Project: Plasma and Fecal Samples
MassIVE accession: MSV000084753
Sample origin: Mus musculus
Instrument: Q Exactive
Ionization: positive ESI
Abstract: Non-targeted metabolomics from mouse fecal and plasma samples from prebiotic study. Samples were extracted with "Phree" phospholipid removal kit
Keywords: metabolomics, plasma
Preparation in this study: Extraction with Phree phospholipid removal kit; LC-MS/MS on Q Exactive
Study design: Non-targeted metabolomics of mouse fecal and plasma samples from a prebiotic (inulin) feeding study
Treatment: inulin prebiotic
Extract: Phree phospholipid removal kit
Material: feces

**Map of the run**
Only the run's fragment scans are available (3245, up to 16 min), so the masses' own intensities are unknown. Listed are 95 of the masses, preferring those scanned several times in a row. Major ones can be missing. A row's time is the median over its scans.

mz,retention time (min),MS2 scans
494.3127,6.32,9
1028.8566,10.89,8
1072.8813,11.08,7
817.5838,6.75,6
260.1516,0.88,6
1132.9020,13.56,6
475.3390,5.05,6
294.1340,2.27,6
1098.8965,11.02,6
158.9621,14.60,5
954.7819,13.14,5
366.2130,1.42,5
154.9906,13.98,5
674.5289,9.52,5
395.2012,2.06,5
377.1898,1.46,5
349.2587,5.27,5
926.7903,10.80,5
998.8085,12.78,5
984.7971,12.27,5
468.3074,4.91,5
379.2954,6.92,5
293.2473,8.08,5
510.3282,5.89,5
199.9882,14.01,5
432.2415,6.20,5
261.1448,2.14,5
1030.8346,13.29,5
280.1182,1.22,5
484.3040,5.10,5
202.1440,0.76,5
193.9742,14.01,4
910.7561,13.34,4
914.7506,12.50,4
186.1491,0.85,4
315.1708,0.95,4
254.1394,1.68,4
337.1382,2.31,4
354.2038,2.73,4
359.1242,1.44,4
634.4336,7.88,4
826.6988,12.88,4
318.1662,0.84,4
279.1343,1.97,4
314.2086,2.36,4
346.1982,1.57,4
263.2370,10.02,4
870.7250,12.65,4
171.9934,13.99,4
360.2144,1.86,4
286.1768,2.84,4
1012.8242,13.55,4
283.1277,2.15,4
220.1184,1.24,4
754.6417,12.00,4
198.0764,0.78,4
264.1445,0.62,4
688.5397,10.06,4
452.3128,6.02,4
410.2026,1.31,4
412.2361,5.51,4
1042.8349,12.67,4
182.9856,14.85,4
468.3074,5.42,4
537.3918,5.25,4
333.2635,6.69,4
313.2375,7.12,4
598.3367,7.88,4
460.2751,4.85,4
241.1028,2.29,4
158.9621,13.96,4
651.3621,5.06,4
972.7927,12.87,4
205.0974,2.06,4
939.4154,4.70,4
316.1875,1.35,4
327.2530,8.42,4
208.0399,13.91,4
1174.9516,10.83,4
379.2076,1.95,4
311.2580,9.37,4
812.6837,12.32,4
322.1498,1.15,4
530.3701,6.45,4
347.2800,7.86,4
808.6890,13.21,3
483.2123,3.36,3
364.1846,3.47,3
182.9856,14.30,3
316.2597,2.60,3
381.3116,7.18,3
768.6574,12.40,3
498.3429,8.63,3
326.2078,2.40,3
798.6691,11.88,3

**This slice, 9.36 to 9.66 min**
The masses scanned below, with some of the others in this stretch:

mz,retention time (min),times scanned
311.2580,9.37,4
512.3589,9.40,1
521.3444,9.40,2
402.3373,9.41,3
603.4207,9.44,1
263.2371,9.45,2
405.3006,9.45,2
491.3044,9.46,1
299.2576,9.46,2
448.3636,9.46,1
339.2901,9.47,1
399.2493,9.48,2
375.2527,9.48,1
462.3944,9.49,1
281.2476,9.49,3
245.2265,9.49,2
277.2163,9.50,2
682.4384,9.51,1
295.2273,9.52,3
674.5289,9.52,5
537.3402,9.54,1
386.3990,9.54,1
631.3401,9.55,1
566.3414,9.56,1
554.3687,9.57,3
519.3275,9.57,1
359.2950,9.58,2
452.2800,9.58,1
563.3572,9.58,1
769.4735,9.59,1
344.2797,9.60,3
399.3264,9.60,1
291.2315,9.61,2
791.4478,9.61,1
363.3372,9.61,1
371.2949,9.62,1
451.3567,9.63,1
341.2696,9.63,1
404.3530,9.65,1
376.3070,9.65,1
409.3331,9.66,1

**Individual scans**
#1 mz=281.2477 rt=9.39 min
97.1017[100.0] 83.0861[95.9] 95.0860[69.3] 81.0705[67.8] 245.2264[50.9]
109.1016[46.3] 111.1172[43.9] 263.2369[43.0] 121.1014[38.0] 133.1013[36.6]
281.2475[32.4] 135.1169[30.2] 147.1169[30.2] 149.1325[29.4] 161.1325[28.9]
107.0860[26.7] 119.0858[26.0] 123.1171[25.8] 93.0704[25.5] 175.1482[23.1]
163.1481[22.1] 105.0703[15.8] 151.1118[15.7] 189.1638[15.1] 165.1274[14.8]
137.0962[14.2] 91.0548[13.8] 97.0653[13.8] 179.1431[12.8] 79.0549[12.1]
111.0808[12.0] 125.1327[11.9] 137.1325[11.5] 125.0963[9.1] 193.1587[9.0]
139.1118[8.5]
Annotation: Composition C18H33O2+; not identified further.
Peak assignments:
- 281.2475 C18H33O2+ (precursor)
- 263.2369 C18H31O+ (loss of H2O)
- 245.2264 C18H29+ (loss of 2 H2O)
- 193.1587 C13H21O+ (loss of C5H12O)
- 179.1431 C12H19O+
- 165.1274 C11H17O+
- 163.1481 C12H19+
- 151.1118 C10H15O+
- 149.1325 C11H17+
- 147.1169 C11H15+
- 139.1118 C9H15O+
- 137.1325 C10H17+
- 137.0962 C9H13O+
- 135.1169 C10H15+
- 133.1013 C10H13+
- 125.1327 C9H17+
- 125.0963 C8H13O+
- 123.1171 C9H15+
- 121.1014 C9H13+
- 119.0858 C9H11+
- 111.1172 C8H15+
- 111.0808 C7H11O+
- 109.1016 C8H13+
- 107.0860 C8H11+
- 105.0703 C8H9+
- 97.1017 C7H13+
- 97.0653 C6H9O+
- 95.0860 C7H11+
- 93.0704 C7H9+
- 91.0548 C7H7+
- 83.0861 C6H11+
- 81.0705 C6H9+
- 79.0549 C6H7+

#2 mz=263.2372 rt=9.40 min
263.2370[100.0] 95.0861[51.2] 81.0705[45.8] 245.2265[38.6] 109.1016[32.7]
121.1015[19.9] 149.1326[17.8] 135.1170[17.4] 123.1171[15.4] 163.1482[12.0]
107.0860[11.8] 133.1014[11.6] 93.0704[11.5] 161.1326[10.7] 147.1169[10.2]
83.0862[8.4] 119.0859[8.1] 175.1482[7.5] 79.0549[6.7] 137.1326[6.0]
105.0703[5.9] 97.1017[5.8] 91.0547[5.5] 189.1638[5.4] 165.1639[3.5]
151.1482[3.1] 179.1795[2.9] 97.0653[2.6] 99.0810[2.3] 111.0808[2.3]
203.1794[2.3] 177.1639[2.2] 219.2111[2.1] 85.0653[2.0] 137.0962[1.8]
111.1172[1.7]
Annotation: Composition C18H31O+; not identified further.
Peak assignments:
- 263.2370 C18H31O+ (precursor)
- 245.2265 C18H29+ (loss of H2O)
- 219.2111 C16H27+ (loss of C2H4O)
- 203.1794 C15H23+ (loss of C3H8O)
- 189.1638 C14H21+ (loss of C4H10O)
- 179.1795 C13H23+ (loss of C5H8O)
- 177.1639 C13H21+ (loss of C5H10O)
- 175.1482 C13H19+ (loss of C5H12O)
- 165.1639 C12H21+ (loss of C6H10O)
- 163.1482 C12H19+
- 161.1326 C12H17+
- 151.1482 C11H19+
- 149.1326 C11H17+
- 147.1169 C11H15+
- 137.1326 C10H17+
- 135.1170 C10H15+
- 133.1014 C10H13+
- 123.1171 C9H15+
- 121.1015 C9H13+
- 119.0859 C9H11+
- 111.0808 C7H11O+
- 109.1016 C8H13+
- 107.0860 C8H11+
- 105.0703 C8H9+
- 99.0810 C6H11O+
- 97.1017 C7H13+
- 97.0653 C6H9O+
- 95.0861 C7H11+
- 93.0704 C7H9+
- 91.0547 C7H7+
- 83.0862 C6H11+
- 81.0705 C6H9+
- 79.0549 C6H7+

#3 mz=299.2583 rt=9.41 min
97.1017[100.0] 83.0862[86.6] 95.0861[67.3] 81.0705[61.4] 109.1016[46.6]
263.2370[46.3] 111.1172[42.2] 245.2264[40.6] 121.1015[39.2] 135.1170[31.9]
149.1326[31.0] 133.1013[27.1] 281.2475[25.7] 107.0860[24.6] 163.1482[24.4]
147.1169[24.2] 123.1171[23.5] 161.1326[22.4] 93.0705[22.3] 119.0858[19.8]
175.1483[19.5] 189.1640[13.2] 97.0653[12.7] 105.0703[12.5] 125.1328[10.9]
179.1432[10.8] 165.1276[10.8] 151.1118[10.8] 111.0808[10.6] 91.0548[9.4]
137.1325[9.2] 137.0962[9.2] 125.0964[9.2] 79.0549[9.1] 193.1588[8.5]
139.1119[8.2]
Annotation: Composition C18H35O3+; not identified further.
Peak assignments:
- 281.2475 C18H33O2+ (loss of H2O)
- 263.2370 C18H31O+ (loss of 2 H2O)
- 245.2264 C18H29+ (loss of 3 H2O)
- 163.1482 C12H19+
- 161.1326 C12H17+
- 151.1118 C10H15O+
- 149.1326 C11H17+
- 147.1169 C11H15+
- 139.1119 C9H15O+
- 137.1325 C10H17+
- 137.0962 C9H13O+
- 135.1170 C10H15+
- 133.1013 C10H13+
- 125.1328 C9H17+
- 125.0964 C8H13O+
- 123.1171 C9H15+
- 121.1015 C9H13+
- 119.0858 C9H11+
- 111.1172 C8H15+
- 111.0808 C7H11O+
- 109.1016 C8H13+
- 107.0860 C8H11+
- 105.0703 C8H9+
- 97.1017 C7H13+
- 97.0653 C6H9O+
- 95.0861 C7H11+
- 93.0705 C7H9+
- 91.0548 C7H7+
- 83.0862 C6H11+
- 81.0705 C6H9+
- 79.0549 C6H7+

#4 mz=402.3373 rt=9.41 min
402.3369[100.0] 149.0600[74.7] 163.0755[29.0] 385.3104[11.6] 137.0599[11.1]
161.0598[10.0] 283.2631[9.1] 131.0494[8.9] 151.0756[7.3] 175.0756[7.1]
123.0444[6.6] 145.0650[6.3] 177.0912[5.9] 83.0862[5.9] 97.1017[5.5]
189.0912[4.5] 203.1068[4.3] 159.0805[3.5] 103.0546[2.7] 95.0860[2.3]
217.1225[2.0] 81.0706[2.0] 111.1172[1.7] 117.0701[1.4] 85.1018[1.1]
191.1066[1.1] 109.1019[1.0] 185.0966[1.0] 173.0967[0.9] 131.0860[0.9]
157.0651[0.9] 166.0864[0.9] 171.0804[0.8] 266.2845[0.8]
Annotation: Composition C26H44NO2+; not identified further.
Peak assignments:
- 402.3369 C26H44NO2+ (precursor)
- 385.3104 C26H41O2+ (loss of NH3)
- 283.2631 C18H35O2+
- 203.1068 C13H15O2+
- 189.0912 C12H13O2+
- 177.0912 C11H13O2+
- 175.0756 C11H11O2+
- 163.0755 C10H11O2+
- 161.0598 C10H9O2+
- 159.0805 C11H11O+
- 151.0756 C9H11O2+
- 149.0600 C9H9O2+
- 145.0650 C10H9O+
- 137.0599 C8H9O2+
- 131.0494 C9H7O+
- 123.0444 C7H7O2+
- 97.1017 C7H13+
- 83.0862 C6H11+

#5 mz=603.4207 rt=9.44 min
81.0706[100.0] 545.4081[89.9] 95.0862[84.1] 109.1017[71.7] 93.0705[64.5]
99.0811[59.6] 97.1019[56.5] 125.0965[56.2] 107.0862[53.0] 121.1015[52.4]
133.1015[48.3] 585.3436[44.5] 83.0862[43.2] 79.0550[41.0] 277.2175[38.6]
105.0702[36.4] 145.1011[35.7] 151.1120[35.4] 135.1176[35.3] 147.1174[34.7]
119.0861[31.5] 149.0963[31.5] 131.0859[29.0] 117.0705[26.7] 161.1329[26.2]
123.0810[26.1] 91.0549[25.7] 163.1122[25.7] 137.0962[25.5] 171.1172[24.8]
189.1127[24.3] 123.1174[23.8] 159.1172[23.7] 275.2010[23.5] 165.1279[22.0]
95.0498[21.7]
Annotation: By mass alone: 171.1172 C13H15+, 165.1279 C11H17O+, 163.1122 C11H15O+, 161.1329 C12H17+, 159.1172 C12H15+, 151.1120 C10H15O+, 149.0963 C10H13O+, 147.1174 C11H15+, 145.1011 C11H13+, 135.1176 C10H15+, 133.1015 C10H13+, 131.0859 C10H11+, 125.0965 C8H13O+, 123.1174 C9H15+, 123.0810 C8H11O+, 121.1015 C9H13+, 119.0861 C9H11+, 117.0705 C9H9+, 109.1017 C8H13+, 107.0862 C8H11+, 105.0702 C8H9+, 99.0811 C6H11O+, 97.1019 C7H13+, 95.0862 C7H11+, 95.0498 C6H7O+, 93.0705 C7H9+, 91.0549 C7H7+, 83.0862 C6H11+, 81.0706 C6H9+, 79.0550 C6H7+. Possible markers: 91.0549 (benzyl or tropylium). No confident formula. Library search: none.

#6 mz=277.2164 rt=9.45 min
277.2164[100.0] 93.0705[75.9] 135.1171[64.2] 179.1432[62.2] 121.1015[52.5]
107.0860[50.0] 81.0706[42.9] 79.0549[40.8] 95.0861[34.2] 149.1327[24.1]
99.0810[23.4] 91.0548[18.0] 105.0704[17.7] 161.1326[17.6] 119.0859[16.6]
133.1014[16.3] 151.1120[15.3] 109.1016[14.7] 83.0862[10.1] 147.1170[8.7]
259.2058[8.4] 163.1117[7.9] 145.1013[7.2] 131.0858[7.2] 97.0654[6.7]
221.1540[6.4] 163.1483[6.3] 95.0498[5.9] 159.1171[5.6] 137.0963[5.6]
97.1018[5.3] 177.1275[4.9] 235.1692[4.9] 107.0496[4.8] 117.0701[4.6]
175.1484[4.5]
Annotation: Composition C18H29O2+; not identified further.
Peak assignments:
- 277.2164 C18H29O2+ (precursor)
- 259.2058 C18H27O+ (loss of H2O)
- 235.1692 C15H23O2+ (loss of C3H6)
- 221.1540 C14H21O2+ (loss of C4H8)
- 179.1432 C12H19O+ (loss of C6H10O)
- 177.1275 C12H17O+
- 175.1484 C13H19+
- 163.1483 C12H19+
- 163.1117 C11H15O+
- 161.1326 C12H17+
- 159.1171 C12H15+
- 151.1120 C10H15O+
- 149.1327 C11H17+
- 147.1170 C11H15+
- 145.1013 C11H13+
- 137.0963 C9H13O+
- 135.1171 C10H15+
- 133.1014 C10H13+
- 131.0858 C10H11+
- 121.1015 C9H13+
- 119.0859 C9H11+
- 117.0701 C9H9+
- 109.1016 C8H13+
- 107.0860 C8H11+
- 107.0496 C7H7O+
- 105.0704 C8H9+
- 99.0810 C6H11O+
- 97.1018 C7H13+
- 97.0654 C6H9O+
- 95.0861 C7H11+
- 95.0498 C6H7O+
- 93.0705 C7H9+
- 91.0548 C7H7+
- 83.0862 C6H11+
- 81.0706 C6H9+
- 79.0549 C6H7+

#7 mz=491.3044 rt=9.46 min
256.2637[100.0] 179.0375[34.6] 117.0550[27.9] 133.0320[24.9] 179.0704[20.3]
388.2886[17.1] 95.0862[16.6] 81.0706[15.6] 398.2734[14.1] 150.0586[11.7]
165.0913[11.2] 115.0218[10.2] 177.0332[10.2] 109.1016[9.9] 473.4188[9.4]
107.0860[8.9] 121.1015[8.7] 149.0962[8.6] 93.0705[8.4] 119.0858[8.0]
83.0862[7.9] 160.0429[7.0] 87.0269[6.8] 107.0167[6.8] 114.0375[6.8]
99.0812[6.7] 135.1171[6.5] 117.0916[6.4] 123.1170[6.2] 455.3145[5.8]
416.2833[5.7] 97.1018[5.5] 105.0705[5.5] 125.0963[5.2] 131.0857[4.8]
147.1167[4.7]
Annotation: By mass alone: 135.1171 C10H15+, 125.0963 C8H13O+, 123.1170 C9H15+, 121.1015 C9H13+, 119.0858 C9H11+, 117.0916 C6H13O2+, 117.0550 C5H9O3+, 109.1016 C8H13+, 107.0860 C8H11+, 105.0705 C8H9+, 99.0812 C6H11O+, 97.1018 C7H13+, 95.0862 C7H11+, 93.0705 C7H9+, 83.0862 C6H11+, 81.0706 C6H9+. No confident formula. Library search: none.

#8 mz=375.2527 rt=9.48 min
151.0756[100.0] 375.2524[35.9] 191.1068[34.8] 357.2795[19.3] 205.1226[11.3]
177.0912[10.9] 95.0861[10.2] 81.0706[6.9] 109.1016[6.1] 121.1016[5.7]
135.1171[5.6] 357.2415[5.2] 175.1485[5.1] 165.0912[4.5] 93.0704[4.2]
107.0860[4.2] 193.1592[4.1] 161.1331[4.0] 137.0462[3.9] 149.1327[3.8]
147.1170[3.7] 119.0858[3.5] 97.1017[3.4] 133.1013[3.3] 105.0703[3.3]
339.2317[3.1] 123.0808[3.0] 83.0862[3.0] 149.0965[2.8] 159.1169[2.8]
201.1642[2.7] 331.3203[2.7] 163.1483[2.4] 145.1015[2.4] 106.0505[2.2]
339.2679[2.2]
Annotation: Composition C23H35O4+; not identified further.
Peak assignments:
- 375.2524 C23H35O4+ (precursor)
- 357.2415 C23H33O3+ (loss of H2O)
- 205.1226 C13H17O2+
- 193.1592 C13H21O+
- 191.1068 C12H15O2+
- 177.0912 C11H13O2+
- 175.1485 C13H19+
- 165.0912 C10H13O2+
- 151.0756 C9H11O2+
- 135.1171 C10H15+
- 121.1016 C9H13+
- 109.1016 C8H13+
- 107.0860 C8H11+
- 95.0861 C7H11+
- 93.0704 C7H9+
- 81.0706 C6H9+

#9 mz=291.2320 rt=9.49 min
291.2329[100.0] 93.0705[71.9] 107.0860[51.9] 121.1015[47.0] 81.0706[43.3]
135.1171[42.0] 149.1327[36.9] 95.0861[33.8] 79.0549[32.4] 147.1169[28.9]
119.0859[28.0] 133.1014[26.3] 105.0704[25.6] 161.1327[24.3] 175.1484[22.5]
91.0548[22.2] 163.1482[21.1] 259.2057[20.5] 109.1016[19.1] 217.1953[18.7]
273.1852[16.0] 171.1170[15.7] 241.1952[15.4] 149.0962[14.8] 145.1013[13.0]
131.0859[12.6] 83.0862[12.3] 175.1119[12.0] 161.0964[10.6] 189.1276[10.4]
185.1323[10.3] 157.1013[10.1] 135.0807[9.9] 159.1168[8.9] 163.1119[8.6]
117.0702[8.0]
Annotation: Composition C19H31O2+; not identified further.
Peak assignments:
- 291.2329 C19H31O2+ (precursor)
- 259.2057 C18H27O+ (loss of CH4O)
- 241.1952 C18H25+
- 217.1953 C16H25+ (loss of C3H6O2)
- 189.1276 C13H17O+
- 175.1484 C13H19+
- 175.1119 C12H15O+
- 163.1482 C12H19+
- 163.1119 C11H15O+
- 161.1327 C12H17+
- 161.0964 C11H13O+
- 159.1168 C12H15+
- 157.1013 C12H13+
- 149.1327 C11H17+
- 149.0962 C10H13O+
- 147.1169 C11H15+
- 145.1013 C11H13+
- 135.1171 C10H15+
- 135.0807 C9H11O+
- 133.1014 C10H13+
- 131.0859 C10H11+
- 121.1015 C9H13+
- 119.0859 C9H11+
- 117.0702 C9H9+
- 109.1016 C8H13+
- 107.0860 C8H11+
- 105.0704 C8H9+
- 95.0861 C7H11+
- 93.0705 C7H9+
- 91.0548 C7H7+
- 83.0862 C6H11+
- 81.0706 C6H9+
- 79.0549 C6H7+

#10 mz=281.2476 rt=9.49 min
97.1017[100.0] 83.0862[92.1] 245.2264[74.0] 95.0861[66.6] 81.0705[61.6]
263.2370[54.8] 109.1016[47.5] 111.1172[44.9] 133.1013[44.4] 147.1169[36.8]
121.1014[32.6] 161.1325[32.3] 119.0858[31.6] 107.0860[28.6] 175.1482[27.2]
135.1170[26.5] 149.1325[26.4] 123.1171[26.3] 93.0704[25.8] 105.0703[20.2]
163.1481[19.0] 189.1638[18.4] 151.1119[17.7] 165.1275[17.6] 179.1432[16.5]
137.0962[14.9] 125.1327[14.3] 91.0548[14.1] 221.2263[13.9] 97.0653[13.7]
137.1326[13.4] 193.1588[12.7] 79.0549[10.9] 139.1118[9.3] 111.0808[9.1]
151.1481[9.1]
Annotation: Ion C18H33O2+, likely [M+H]+ of C18H32O2; structure open.
Peak assignments:
- 263.2370 C18H31O+ (loss of H2O)
- 245.2264 C18H29+ (loss of 2 H2O)
- 221.2263 C16H29+ (loss of C2H4O2)
- 193.1588 C13H21O+ (loss of C5H12O)
- 179.1432 C12H19O+
- 165.1275 C11H17O+
- 163.1481 C12H19+
- 151.1481 C11H19+
- 151.1119 C10H15O+
- 149.1325 C11H17+
- 147.1169 C11H15+
- 139.1118 C9H15O+
- 137.1326 C10H17+
- 137.0962 C9H13O+
- 135.1170 C10H15+
- 133.1013 C10H13+
- 125.1327 C9H17+
- 123.1171 C9H15+
- 121.1014 C9H13+
- 119.0858 C9H11+
- 111.1172 C8H15+
- 111.0808 C7H11O+
- 109.1016 C8H13+
- 107.0860 C8H11+
- 105.0703 C8H9+
- 97.1017 C7H13+
- 97.0653 C6H9O+
- 95.0861 C7H11+
- 93.0704 C7H9+
- 91.0548 C7H7+
- 83.0862 C6H11+
- 81.0705 C6H9+
- 79.0549 C6H7+

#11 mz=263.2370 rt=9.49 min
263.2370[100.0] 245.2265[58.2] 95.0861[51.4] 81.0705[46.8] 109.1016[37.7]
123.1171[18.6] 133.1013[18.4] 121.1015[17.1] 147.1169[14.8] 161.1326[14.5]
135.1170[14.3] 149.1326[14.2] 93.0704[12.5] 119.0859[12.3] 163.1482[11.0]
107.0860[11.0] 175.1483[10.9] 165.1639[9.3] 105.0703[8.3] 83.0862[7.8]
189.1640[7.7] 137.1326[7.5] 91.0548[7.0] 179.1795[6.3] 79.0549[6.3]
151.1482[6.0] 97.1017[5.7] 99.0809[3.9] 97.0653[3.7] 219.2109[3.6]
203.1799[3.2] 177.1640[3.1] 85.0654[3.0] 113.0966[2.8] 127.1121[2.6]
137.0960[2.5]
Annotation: Appears at about the same time as scan 10, and the two masses fit one molecule, C18H32O2, as [M+H]+ there and [M+H-H2O]+ here. So this ion is probably C18H31O+.
Peak assignments:
- 263.2370 C18H31O+ (precursor)
- 245.2265 C18H29+ (loss of H2O)
- 219.2109 C16H27+ (loss of C2H4O)
- 203.1799 C15H23+ (loss of C3H8O)
- 189.1640 C14H21+ (loss of C4H10O)
- 179.1795 C13H23+ (loss of C5H8O)
- 177.1640 C13H21+ (loss of C5H10O)
- 175.1483 C13H19+ (loss of C5H12O)
- 165.1639 C12H21+ (loss of C6H10O)
- 163.1482 C12H19+
- 161.1326 C12H17+
- 151.1482 C11H19+
- 149.1326 C11H17+
- 147.1169 C11H15+
- 137.1326 C10H17+
- 137.0960 C9H13O+
- 135.1170 C10H15+
- 133.1013 C10H13+
- 127.1121 C8H15O+
- 123.1171 C9H15+
- 121.1015 C9H13+
- 119.0859 C9H11+
- 113.0966 C7H13O+
- 109.1016 C8H13+
- 107.0860 C8H11+
- 105.0703 C8H9+
- 99.0809 C6H11O+
- 97.1017 C7H13+
- 97.0653 C6H9O+
- 95.0861 C7H11+
- 93.0704 C7H9+
- 91.0548 C7H7+
- 85.0654 C5H9O+
- 83.0862 C6H11+
- 81.0705 C6H9+
- 79.0549 C6H7+

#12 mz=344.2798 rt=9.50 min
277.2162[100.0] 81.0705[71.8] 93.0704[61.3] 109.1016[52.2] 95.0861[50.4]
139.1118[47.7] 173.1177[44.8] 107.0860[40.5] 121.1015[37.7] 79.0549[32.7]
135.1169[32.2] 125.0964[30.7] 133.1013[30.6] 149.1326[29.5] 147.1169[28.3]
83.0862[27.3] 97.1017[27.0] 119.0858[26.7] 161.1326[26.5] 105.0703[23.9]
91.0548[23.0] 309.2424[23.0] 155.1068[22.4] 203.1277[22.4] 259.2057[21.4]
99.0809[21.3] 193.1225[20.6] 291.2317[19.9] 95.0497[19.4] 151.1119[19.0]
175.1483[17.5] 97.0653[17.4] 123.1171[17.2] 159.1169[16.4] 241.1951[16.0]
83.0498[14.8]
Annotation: Ion C19H38NO4+, likely [M+NH4]+ of C19H34O4; structure open.
Peak assignments:
- 309.2424 C19H33O3+ (loss of H2O + NH3)
- 291.2317 C19H31O2+ (loss of 2 H2O + NH3)
- 277.2162 C18H29O2+
- 259.2057 C18H27O+
- 241.1951 C18H25+
- 203.1277 C10H19O4+
- 175.1483 C13H19+
- 173.1177 C9H17O3+
- 161.1326 C12H17+
- 159.1169 C12H15+
- 155.1068 C9H15O2+
- 151.1119 C10H15O+
- 149.1326 C11H17+
- 147.1169 C11H15+
- 139.1118 C9H15O+
- 135.1169 C10H15+
- 133.1013 C10H13+
- 125.0964 C8H13O+
- 123.1171 C9H15+
- 121.1015 C9H13+
- 119.0858 C9H11+
- 109.1016 C8H13+
- 107.0860 C8H11+
- 105.0703 C8H9+
- 99.0809 C6H11O+
- 97.1017 C7H13+
- 97.0653 C6H9O+
- 95.0861 C7H11+
- 95.0497 C6H7O+
- 93.0704 C7H9+
- 91.0548 C7H7+
- 83.0862 C6H11+
- 83.0498 C5H7O+
- 81.0705 C6H9+
- 79.0549 C6H7+

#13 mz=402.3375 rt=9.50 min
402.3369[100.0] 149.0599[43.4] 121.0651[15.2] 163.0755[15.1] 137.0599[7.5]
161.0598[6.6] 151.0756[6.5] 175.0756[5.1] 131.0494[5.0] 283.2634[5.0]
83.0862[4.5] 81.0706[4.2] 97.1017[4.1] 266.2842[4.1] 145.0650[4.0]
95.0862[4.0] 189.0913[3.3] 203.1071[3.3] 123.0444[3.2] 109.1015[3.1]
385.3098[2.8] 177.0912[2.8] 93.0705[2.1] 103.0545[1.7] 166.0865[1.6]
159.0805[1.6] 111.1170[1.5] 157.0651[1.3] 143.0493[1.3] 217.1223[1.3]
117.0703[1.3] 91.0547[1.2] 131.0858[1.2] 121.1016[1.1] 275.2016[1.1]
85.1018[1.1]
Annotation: Level 3: related to the [M+H]+ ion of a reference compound, CCCCCCCCCCCCCCCCCNC(C(=O)O)c1ccccc1, with +C (+12.0000 Da). Ion C26H44NO2+, neutral C26H43NO2. Treat the relationship as a lead only.
Peak assignments:
- 402.3369 C26H44NO2+ (precursor)
- 385.3098 C26H41O2+ (loss of NH3)
- 266.2842 C18H36N+
- 203.1071 C13H15O2+
- 189.0913 C12H13O2+
- 177.0912 C11H13O2+
- 175.0756 C11H11O2+
- 166.0865 C9H12NO2+
- 163.0755 C10H11O2+
- 161.0598 C10H9O2+
- 159.0805 C11H11O+
- 157.0651 C11H9O+
- 151.0756 C9H11O2+
- 149.0599 C9H9O2+
- 145.0650 C10H9O+
- 143.0493 C10H7O+
- 137.0599 C8H9O2+
- 131.0494 C9H7O+
- 123.0444 C7H7O2+
- 121.1016 C9H13+
- 121.0651 C8H9O+
- 117.0703 C9H9+
- 109.1015 C8H13+
- 103.0545 C8H7+
- 97.1017 C7H13+
- 95.0862 C7H11+
- 93.0705 C7H9+

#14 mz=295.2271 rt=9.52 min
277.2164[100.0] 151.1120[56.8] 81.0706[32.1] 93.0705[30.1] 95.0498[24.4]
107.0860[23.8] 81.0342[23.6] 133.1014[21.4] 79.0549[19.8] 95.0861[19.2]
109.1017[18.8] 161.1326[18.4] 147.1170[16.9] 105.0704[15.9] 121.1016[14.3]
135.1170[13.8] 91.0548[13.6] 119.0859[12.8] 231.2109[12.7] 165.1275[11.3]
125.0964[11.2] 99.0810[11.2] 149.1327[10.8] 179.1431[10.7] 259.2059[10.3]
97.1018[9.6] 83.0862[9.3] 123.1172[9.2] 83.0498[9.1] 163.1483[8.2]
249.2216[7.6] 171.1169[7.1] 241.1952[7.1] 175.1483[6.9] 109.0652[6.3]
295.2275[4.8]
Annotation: Composition C18H31O3+; not identified further.
Peak assignments:
- 295.2275 C18H31O3+ (precursor)
- 277.2164 C18H29O2+ (loss of H2O)
- 259.2059 C18H27O+ (loss of 2 H2O)
- 249.2216 C17H29O+ (loss of CH2O2)
- 241.1952 C18H25+ (loss of 3 H2O)
- 231.2109 C17H27+ (loss of CH2O2 + H2O)
- 179.1431 C12H19O+
- 175.1483 C13H19+
- 165.1275 C11H17O+
- 163.1483 C12H19+
- 161.1326 C12H17+
- 151.1120 C10H15O+
- 149.1327 C11H17+
- 147.1170 C11H15+
- 135.1170 C10H15+
- 133.1014 C10H13+
- 125.0964 C8H13O+
- 123.1172 C9H15+
- 121.1016 C9H13+
- 119.0859 C9H11+
- 109.1017 C8H13+
- 109.0652 C7H9O+
- 107.0860 C8H11+
- 105.0704 C8H9+
- 99.0810 C6H11O+
- 97.1018 C7H13+
- 95.0861 C7H11+
- 95.0498 C6H7O+
- 93.0705 C7H9+
- 91.0548 C7H7+
- 83.0862 C6H11+
- 83.0498 C5H7O+
- 81.0706 C6H9+
- 81.0342 C5H5O+
- 79.0549 C6H7+

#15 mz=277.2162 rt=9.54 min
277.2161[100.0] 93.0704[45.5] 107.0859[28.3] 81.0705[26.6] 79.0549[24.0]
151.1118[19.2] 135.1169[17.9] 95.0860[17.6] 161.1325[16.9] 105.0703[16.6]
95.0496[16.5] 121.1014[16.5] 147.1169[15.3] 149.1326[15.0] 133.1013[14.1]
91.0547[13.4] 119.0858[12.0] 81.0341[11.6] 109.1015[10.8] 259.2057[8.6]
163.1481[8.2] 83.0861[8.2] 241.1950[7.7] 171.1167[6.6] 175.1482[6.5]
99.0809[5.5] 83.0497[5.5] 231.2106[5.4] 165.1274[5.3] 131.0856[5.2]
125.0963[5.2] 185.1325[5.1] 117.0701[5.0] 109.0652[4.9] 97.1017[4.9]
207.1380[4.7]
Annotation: Composition C18H29O2+; not identified further.
Peak assignments:
- 277.2161 C18H29O2+ (precursor)
- 259.2057 C18H27O+ (loss of H2O)
- 241.1950 C18H25+ (loss of 2 H2O)
- 231.2106 C17H27+ (loss of CH2O2)
- 207.1380 C13H19O2+ (loss of C5H10)
- 175.1482 C13H19+
- 165.1274 C11H17O+
- 163.1481 C12H19+
- 161.1325 C12H17+
- 151.1118 C10H15O+
- 149.1326 C11H17+
- 147.1169 C11H15+
- 135.1169 C10H15+
- 133.1013 C10H13+
- 131.0856 C10H11+
- 125.0963 C8H13O+
- 121.1014 C9H13+
- 119.0858 C9H11+
- 117.0701 C9H9+
- 109.1015 C8H13+
- 109.0652 C7H9O+
- 107.0859 C8H11+
- 105.0703 C8H9+
- 99.0809 C6H11O+
- 97.1017 C7H13+
- 95.0860 C7H11+
- 95.0496 C6H7O+
- 93.0704 C7H9+
- 91.0547 C7H7+
- 83.0861 C6H11+
- 83.0497 C5H7O+
- 81.0705 C6H9+
- 81.0341 C5H5O+
- 79.0549 C6H7+

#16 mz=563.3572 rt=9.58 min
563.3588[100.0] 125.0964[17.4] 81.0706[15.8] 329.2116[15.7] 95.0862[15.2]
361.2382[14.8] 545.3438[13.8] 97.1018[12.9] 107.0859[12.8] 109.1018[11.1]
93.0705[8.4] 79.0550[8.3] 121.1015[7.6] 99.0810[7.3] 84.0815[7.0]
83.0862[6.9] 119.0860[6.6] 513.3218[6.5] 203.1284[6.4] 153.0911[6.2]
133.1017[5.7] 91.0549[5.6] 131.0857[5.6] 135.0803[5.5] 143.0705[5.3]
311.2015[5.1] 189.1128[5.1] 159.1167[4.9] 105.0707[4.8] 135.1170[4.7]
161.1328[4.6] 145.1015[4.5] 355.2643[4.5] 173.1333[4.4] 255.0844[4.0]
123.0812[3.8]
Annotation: By mass alone: 173.1333 C13H17+, 161.1328 C12H17+, 159.1167 C12H15+, 145.1015 C11H13+, 143.0705 C7H11O3+, 135.1170 C10H15+, 133.1017 C10H13+, 131.0857 C10H11+, 125.0964 C8H13O+, 123.0812 C8H11O+, 121.1015 C9H13+, 119.0860 C9H11+, 109.1018 C8H13+, 107.0859 C8H11+, 105.0707 C8H9+, 99.0810 C6H11O+, 97.1018 C7H13+, 95.0862 C7H11+, 93.0705 C7H9+, 91.0549 C7H7+, 84.0815 C5H10N+, 83.0862 C6H11+, 81.0706 C6H9+, 79.0550 C6H7+. Possible markers: 91.0549 (benzyl or tropylium), 84.0815 (lysine or pipecolate immonium). No confident formula. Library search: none.

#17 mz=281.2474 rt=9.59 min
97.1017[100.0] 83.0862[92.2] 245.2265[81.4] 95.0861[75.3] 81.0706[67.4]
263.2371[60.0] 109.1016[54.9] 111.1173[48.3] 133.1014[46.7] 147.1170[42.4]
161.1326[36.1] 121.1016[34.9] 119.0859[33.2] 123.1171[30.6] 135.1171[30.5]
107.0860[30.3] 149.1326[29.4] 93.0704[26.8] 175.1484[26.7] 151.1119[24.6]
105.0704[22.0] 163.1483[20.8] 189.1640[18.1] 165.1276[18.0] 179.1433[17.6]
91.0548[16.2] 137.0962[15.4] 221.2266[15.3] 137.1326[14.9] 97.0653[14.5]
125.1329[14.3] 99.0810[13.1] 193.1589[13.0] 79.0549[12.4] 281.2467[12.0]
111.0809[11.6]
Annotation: Composition C18H33O2+; not identified further.
Peak assignments:
- 281.2467 C18H33O2+ (precursor)
- 263.2371 C18H31O+ (loss of H2O)
- 245.2265 C18H29+ (loss of 2 H2O)
- 221.2266 C16H29+ (loss of C2H4O2)
- 193.1589 C13H21O+ (loss of C5H12O)
- 179.1433 C12H19O+
- 165.1276 C11H17O+
- 163.1483 C12H19+
- 151.1119 C10H15O+
- 149.1326 C11H17+
- 147.1170 C11H15+
- 137.1326 C10H17+
- 137.0962 C9H13O+
- 135.1171 C10H15+
- 133.1014 C10H13+
- 125.1329 C9H17+
- 123.1171 C9H15+
- 121.1016 C9H13+
- 119.0859 C9H11+
- 111.1173 C8H15+
- 111.0809 C7H11O+
- 109.1016 C8H13+
- 107.0860 C8H11+
- 105.0704 C8H9+
- 99.0810 C6H11O+
- 97.1017 C7H13+
- 97.0653 C6H9O+
- 95.0861 C7H11+
- 93.0704 C7H9+
- 91.0548 C7H7+
- 83.0862 C6H11+
- 81.0706 C6H9+
- 79.0549 C6H7+

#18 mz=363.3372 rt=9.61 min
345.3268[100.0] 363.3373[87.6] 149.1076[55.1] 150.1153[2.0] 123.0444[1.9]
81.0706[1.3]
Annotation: Ion C23H43N2O+, likely [M+H]+ of C23H42N2O; structure open.
Peak assignments:
- 363.3373 C23H43N2O+ (precursor)
- 345.3268 C23H41N2+ (loss of H2O)
- 149.1076 C9H13N2+

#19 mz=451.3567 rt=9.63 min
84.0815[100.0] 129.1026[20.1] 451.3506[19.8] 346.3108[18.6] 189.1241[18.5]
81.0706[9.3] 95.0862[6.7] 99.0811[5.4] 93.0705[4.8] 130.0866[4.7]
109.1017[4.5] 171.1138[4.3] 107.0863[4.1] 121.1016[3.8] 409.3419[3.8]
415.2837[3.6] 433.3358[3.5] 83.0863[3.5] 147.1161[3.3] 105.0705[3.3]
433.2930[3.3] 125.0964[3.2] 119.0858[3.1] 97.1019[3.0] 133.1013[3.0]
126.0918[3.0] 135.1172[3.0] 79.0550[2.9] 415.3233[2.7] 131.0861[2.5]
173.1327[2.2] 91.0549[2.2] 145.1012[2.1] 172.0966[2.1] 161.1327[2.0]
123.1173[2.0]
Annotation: By mass alone: 129.1026 C6H13N2O+, 99.0811 C6H11O+, 95.0862 C7H11+, 84.0815 C5H10N+, 81.0706 C6H9+. Possible markers: 84.0815 (lysine or pipecolate immonium). No confident formula. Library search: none.

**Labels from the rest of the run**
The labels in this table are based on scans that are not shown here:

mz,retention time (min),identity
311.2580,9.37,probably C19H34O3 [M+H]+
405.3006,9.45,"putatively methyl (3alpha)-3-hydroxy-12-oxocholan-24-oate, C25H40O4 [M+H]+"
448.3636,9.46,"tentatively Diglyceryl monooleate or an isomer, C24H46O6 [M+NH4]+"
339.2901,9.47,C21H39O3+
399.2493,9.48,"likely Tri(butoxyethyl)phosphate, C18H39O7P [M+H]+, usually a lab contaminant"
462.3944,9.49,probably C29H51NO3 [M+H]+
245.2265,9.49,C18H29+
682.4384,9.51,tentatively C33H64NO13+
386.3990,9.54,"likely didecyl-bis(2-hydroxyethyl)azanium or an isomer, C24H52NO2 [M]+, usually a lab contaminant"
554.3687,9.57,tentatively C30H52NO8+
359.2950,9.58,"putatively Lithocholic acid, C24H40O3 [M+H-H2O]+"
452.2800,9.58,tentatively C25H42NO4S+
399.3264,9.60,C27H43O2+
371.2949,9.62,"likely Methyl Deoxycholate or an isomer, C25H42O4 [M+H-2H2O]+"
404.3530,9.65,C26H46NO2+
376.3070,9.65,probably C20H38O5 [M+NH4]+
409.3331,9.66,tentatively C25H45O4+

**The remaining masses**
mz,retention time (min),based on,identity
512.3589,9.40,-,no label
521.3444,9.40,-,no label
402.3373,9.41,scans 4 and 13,probably C26H43NO2 [M+H]+
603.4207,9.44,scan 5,no label
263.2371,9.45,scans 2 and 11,C18H31O+
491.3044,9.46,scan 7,no label
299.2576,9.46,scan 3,C18H35O3+
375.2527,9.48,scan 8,C23H35O4+
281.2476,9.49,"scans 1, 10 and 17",probably C18H32O2 [M+H]+
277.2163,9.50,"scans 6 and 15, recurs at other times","C18H29O2+ (perhaps background, or a peak's tail)"
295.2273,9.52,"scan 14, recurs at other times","C18H31O3+ (perhaps background, or a peak's tail)"
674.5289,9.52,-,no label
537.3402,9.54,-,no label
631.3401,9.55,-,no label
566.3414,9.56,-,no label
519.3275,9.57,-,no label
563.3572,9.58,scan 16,no label
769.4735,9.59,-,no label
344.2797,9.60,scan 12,probably C19H34O4 [M+NH4]+
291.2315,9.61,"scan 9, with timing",probably [M+H-2H2O]+ of the molecule that gives 344.2797 (C19H34O4)
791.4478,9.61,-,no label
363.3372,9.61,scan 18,probably C23H42N2O [M+H]+
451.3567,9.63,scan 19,no label
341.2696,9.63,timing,probably [M+H-H2O]+ of the molecule that gives 376.3070 (C20H38O5)

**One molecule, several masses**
- At 9.60 min, 2 masses probably come from one molecule, C19H34O4: 344.2797 [M+NH4]+ and 291.2315 [M+H-2H2O]+.
- At 9.65 min, 2 masses probably come from one molecule, C20H38O5: 376.3070 [M+NH4]+ and 341.2696 [M+H-H2O]+.